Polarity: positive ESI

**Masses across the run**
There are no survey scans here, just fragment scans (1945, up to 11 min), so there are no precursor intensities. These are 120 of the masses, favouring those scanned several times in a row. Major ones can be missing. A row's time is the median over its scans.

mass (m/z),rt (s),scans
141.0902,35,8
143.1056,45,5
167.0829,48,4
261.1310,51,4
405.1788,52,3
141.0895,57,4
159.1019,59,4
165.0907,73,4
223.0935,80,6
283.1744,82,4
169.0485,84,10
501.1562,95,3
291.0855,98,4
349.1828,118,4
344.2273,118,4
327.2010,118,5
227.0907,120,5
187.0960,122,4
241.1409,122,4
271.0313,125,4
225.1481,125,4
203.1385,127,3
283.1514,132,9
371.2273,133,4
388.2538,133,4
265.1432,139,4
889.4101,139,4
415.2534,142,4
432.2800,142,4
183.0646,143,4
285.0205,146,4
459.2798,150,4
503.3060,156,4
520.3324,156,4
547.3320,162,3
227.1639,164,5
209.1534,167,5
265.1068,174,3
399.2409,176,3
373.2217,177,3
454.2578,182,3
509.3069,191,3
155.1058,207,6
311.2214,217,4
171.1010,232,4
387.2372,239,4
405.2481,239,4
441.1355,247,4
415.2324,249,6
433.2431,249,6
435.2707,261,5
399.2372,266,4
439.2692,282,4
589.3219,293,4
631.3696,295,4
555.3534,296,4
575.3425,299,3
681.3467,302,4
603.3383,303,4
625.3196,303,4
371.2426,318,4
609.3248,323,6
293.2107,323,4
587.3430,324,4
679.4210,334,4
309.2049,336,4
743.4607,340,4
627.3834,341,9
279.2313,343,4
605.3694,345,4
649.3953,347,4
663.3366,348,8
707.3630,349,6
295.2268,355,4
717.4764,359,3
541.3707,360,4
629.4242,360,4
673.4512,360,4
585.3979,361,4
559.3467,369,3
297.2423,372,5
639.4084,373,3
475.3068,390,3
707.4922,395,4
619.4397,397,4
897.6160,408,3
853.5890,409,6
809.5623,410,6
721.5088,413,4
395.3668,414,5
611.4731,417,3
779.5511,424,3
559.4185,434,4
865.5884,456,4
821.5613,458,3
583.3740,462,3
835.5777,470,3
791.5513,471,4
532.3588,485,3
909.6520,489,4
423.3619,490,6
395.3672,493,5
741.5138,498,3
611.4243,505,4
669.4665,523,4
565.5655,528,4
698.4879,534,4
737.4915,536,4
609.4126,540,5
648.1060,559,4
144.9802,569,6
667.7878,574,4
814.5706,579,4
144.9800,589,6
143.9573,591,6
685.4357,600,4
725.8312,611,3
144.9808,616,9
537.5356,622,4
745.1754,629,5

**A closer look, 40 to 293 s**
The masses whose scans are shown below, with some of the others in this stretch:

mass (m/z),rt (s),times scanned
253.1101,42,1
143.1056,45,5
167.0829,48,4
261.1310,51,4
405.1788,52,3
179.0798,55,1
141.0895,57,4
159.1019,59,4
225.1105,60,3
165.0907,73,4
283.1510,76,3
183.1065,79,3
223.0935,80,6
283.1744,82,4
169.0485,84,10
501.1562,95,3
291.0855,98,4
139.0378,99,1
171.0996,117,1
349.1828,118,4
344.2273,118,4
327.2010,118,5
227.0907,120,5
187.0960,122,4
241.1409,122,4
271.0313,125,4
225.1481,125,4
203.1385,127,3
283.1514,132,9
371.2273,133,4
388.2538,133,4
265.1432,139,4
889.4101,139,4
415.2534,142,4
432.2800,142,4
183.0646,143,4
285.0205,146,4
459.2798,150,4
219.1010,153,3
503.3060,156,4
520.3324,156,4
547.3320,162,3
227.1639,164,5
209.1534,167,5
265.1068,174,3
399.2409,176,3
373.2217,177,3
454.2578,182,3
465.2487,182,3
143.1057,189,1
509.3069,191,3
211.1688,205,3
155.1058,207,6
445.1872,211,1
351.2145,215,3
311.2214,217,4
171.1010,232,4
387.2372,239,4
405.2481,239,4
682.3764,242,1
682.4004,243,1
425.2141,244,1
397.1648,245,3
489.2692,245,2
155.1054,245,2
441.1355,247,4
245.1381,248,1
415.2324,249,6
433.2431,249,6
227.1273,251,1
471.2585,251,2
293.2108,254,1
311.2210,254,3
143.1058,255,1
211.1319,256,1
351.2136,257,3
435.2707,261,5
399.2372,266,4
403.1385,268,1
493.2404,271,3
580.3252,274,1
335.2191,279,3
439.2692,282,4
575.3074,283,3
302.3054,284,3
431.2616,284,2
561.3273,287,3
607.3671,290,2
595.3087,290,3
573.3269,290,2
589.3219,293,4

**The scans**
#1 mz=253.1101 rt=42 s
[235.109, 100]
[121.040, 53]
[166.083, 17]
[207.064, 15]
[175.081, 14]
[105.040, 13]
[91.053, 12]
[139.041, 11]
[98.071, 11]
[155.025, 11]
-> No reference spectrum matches. Formula: undetermined. By mass alone: 98.071 C4H8N3+.

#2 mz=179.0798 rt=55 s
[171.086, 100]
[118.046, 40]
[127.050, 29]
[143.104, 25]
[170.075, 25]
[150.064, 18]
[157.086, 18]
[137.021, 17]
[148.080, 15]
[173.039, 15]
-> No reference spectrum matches. Formula: undetermined.

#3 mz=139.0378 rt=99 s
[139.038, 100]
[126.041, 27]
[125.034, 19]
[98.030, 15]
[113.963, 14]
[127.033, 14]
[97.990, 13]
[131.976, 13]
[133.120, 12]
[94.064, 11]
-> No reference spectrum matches. Formula: undetermined. By mass alone: 125.034 C5H5N2O2+.

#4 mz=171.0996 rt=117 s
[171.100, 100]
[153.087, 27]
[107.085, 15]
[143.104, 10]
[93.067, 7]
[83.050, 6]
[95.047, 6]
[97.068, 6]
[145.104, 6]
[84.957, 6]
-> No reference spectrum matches. Formula: undetermined. Neutral losses: CO to 143.104. By mass alone: 107.085 C8H11+.

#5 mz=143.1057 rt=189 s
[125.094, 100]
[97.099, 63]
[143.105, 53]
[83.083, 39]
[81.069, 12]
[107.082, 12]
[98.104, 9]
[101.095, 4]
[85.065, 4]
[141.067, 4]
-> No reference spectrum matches. Formula: undetermined. Neutral losses: H2O to 125.094, CH2O2 to 97.099. By mass alone: 81.069 C6H9+.

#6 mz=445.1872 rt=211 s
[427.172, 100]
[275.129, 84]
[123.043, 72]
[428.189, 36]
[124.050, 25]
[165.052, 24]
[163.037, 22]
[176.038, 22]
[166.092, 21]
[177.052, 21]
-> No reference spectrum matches. Formula: undetermined. By mass alone: 124.050 C5H6N3O+.

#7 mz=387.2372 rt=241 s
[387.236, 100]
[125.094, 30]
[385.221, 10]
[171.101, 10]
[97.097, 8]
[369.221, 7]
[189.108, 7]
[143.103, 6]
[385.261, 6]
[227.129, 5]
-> Ion formula probably C20H35O7+.

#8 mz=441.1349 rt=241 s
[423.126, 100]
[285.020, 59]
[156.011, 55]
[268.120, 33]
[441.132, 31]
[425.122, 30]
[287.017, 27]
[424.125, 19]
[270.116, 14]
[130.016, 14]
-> Ion formula probably C19H26ClN4O4S+. (p = 0.61)

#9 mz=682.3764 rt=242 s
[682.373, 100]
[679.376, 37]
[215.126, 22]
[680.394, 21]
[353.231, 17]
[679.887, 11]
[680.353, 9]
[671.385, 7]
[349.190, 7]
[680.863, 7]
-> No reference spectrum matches. Formula: undetermined.

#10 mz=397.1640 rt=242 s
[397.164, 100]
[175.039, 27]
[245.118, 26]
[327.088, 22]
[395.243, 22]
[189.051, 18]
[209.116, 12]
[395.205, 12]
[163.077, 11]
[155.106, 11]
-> Ion formula probably C23H25O6+. This scan alone may not settle the call.

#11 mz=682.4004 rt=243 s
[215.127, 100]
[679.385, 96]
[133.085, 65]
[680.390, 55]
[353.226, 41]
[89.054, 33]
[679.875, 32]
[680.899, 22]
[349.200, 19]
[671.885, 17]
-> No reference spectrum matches. Formula: undetermined. By mass alone: 133.085 C6H13O3+.

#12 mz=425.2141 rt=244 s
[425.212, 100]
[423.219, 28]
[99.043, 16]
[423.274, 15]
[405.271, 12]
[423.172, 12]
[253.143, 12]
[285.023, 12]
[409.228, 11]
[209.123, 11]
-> Ion formula probably C20H34NaO8+. This spectrum alone may not be enough to confirm it.

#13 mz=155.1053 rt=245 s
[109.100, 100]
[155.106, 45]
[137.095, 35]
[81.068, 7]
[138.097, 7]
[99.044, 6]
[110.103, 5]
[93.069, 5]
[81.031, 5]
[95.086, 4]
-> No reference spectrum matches. Formula: undetermined. Neutral losses: H2O to 137.095, CH2O2 to 109.100. By mass alone: 99.044 C5H7O2+.

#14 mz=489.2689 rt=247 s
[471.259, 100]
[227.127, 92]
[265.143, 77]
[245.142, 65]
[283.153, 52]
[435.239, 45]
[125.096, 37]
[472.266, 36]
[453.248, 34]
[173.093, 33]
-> Ion formula probably C24H41O10+. (p = 0.60)

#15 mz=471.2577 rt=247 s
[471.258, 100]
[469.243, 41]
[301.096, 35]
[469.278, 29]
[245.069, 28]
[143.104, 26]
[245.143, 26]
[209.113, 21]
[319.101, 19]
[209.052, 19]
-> Ion formula probably C24H39O9+. This scan alone may not settle the call.

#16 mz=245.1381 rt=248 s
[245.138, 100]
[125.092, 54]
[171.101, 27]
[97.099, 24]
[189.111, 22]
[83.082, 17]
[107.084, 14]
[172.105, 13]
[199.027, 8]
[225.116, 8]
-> Ion C12H21O5+, likely [M+H]+ of C12H20O5; structure open.

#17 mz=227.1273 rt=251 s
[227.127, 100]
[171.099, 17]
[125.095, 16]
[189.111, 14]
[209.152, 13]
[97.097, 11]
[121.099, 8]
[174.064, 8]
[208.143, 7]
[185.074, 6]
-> Ion formula probably C12H19O4+. This scan alone may not settle the call.

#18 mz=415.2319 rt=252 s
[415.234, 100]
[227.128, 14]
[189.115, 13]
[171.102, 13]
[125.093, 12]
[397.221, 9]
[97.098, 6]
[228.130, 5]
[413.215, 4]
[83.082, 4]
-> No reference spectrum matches. Formula: undetermined.

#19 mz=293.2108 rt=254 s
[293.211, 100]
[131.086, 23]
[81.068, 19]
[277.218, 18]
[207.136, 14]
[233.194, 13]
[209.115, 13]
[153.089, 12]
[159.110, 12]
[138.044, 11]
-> Ion formula probably C18H29O3+.

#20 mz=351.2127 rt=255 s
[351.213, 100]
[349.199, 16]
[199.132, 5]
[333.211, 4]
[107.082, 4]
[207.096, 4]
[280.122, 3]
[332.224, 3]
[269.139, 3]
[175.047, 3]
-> Ion formula probably C18H32NaO5+. This scan alone may not settle the call.

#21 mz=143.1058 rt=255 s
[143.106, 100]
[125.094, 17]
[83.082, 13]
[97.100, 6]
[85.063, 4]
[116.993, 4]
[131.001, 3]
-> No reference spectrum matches. Formula: undetermined. Neutral losses: H2O to 125.094, CH2O2 to 97.100.

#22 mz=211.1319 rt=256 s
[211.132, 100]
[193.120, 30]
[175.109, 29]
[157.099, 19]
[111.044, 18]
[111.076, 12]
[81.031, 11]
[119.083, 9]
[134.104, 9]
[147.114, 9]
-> Composition C12H19O3+; not identified further. This scan alone may not settle the call.

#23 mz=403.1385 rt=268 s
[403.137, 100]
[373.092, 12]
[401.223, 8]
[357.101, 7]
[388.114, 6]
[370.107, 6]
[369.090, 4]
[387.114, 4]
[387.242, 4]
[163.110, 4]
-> Ion C21H23O8+, likely [M+H]+ of C21H22O8; structure open.

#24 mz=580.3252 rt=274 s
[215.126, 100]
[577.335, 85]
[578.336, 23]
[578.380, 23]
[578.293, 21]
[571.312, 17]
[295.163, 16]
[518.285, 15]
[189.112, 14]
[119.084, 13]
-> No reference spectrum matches. Formula: undetermined.

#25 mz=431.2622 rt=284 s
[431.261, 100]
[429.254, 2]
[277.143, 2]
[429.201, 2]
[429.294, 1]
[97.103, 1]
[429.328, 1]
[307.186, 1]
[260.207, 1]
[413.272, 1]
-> Ion formula probably C20H40NaO8+. This ion alone may not settle the call.

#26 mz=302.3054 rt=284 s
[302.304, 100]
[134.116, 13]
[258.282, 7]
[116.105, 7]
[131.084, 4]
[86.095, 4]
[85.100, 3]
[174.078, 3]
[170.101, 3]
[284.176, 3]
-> Composition C18H40NO2+; not identified further.

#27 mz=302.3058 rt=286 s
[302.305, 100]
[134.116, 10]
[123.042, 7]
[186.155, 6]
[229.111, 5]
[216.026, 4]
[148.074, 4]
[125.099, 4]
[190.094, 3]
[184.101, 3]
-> Ion formula probably C18H40NO2+.

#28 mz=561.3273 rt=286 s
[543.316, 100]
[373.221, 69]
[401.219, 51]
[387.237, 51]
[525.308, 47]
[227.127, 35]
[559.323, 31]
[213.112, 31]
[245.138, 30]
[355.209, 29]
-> Ion formula probably C28H49O11+.

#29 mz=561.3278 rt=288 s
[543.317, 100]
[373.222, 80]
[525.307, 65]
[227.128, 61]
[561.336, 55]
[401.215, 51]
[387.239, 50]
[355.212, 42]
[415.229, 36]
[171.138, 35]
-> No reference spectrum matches. Candidate ion formulas, none certain: C29H45N4O7+ 0.36. By mass alone: 171.138 C10H19O2+.

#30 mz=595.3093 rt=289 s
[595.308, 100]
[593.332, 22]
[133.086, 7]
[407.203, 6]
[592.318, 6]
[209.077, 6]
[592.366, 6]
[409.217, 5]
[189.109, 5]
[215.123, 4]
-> Ion formula probably C29H48NaO11+. This ion alone may not settle the call.

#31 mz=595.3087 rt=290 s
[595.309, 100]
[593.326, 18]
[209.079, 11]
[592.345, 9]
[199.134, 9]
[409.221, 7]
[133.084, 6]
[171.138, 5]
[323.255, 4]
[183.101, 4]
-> Composition C29H48NaO11+; not identified further. This ion alone may not settle the call.

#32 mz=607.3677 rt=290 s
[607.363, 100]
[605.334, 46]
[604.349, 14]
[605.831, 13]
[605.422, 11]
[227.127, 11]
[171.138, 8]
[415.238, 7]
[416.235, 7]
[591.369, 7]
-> Ion formula probably C28H56NaO12+. This ion alone may not settle the call.

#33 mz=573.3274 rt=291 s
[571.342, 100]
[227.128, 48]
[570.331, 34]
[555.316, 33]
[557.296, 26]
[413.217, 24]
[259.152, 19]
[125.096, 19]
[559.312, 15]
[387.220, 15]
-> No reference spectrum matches. Formula: undetermined. Neutral losses: H2O to 555.316.

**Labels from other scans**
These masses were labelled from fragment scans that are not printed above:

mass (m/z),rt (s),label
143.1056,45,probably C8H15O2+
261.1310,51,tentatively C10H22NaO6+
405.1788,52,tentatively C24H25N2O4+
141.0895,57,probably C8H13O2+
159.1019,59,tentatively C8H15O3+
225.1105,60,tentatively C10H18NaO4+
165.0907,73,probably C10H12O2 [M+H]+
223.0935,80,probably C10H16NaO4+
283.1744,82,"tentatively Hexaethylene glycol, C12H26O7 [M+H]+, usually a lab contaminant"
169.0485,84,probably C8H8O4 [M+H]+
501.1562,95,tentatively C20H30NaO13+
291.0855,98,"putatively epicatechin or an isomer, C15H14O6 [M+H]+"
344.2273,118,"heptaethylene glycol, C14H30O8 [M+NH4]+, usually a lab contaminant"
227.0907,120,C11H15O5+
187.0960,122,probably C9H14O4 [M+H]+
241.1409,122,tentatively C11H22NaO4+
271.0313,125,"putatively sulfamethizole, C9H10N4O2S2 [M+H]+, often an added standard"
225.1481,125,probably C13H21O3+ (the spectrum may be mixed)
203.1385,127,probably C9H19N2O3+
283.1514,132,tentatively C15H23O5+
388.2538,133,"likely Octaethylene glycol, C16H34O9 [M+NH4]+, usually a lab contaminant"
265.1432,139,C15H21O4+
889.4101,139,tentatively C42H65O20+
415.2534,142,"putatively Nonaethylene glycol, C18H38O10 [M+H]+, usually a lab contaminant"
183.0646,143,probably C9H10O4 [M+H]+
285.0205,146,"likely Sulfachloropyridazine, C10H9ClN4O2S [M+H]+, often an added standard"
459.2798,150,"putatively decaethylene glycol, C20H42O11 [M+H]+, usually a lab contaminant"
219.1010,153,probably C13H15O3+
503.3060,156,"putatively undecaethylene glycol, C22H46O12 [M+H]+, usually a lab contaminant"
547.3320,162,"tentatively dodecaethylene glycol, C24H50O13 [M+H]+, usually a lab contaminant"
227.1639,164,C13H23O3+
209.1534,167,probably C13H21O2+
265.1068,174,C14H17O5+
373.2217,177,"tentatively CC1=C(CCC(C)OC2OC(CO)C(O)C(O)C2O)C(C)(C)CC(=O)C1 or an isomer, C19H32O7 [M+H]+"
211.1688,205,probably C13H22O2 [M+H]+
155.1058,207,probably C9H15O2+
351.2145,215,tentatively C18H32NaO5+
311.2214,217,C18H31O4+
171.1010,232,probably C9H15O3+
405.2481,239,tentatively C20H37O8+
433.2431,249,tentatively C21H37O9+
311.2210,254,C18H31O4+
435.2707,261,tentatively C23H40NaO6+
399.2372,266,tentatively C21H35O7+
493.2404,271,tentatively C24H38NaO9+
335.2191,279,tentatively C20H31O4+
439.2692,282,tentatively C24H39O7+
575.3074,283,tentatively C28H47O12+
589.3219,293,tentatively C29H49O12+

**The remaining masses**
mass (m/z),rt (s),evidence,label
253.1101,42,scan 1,unlabelled
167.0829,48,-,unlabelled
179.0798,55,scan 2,unlabelled
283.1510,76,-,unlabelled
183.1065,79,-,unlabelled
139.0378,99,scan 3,unlabelled
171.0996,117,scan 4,unlabelled
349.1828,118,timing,"probably [M+Na]+ of the molecule that gives 344.2273 (heptaethylene glycol), usually a lab contaminant"
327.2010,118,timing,"probably [M+H]+ of the molecule that gives 344.2273 (heptaethylene glycol), usually a lab contaminant"
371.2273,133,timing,"probably [M+H]+ of the molecule that gives 388.2538 (likely Octaethylene glycol), usually a lab contaminant"
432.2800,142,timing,"probably [M+NH4]+ of the molecule that gives 415.2534 (putatively Nonaethylene glycol), usually a lab contaminant"
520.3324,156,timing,"probably [M+NH4]+ of the molecule that gives 503.3060 (putatively undecaethylene glycol), usually a lab contaminant"
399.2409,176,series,"probably an ethoxylated polymer, one of a series with steps of C2H4O"
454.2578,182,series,"probably an ethoxylated polymer, one of a series with steps of C2H4O"
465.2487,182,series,"probably an ethoxylated polymer, one of a series with steps of C2H4O"
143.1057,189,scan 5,unlabelled
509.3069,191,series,"probably an ethoxylated polymer, one of a series with steps of C2H4O"
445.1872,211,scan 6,unlabelled
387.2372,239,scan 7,tentatively C20H35O7+
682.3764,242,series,"probably an ethoxylated polymer, one of a series with steps of C2H4O"
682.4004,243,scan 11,unlabelled
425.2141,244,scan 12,tentatively C20H34NaO8+
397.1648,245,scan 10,tentatively C23H25O6+
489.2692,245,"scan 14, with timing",probably [2M+H]+ of the molecule that gives 245.1381 (C12H20O5)
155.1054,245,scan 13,unlabelled
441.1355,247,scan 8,tentatively C19H26ClN4O4S+
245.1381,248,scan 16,probably C12H20O5 [M+H]+
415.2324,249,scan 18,unlabelled
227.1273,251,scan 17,tentatively C12H19O4+
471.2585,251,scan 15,tentatively C24H39O9+
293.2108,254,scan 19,tentatively C18H29O3+
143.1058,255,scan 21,unlabelled
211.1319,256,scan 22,probably C12H19O3+
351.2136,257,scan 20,tentatively C18H32NaO5+
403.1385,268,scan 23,probably C21H22O8 [M+H]+
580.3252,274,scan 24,unlabelled
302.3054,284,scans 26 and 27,probably C18H40NO2+
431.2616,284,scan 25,tentatively C20H40NaO8+
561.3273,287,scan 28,tentatively C28H49O11+
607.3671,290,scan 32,tentatively C28H56NaO12+
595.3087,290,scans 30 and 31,tentatively C29H48NaO11+
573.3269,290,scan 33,unlabelled

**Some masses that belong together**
- At 118 s, 3 masses probably come from one molecule, heptaethylene glycol (C14H30O8), usually a lab contaminant: 344.2273 [M+NH4]+, 327.2010 [M+H]+ and 349.1828 [M+Na]+.
- At 133 s, 2 masses probably come from one molecule, likely Octaethylene glycol (C16H34O9), usually a lab contaminant: 388.2538 [M+NH4]+ and 371.2273 [M+H]+.
- At 142 s, 2 masses probably come from one molecule, putatively Nonaethylene glycol (C18H38O10), usually a lab contaminant: 415.2534 [M+H]+ and 432.2800 [M+NH4]+.
- At 156 s, 2 masses probably come from one molecule, putatively undecaethylene glycol (C22H46O12), usually a lab contaminant: 503.3060 [M+H]+ and 520.3324 [M+NH4]+.
- At 248 s, 2 masses probably come from one molecule, C12H20O5: 245.1381 [M+H]+ and 489.2692 [2M+H]+.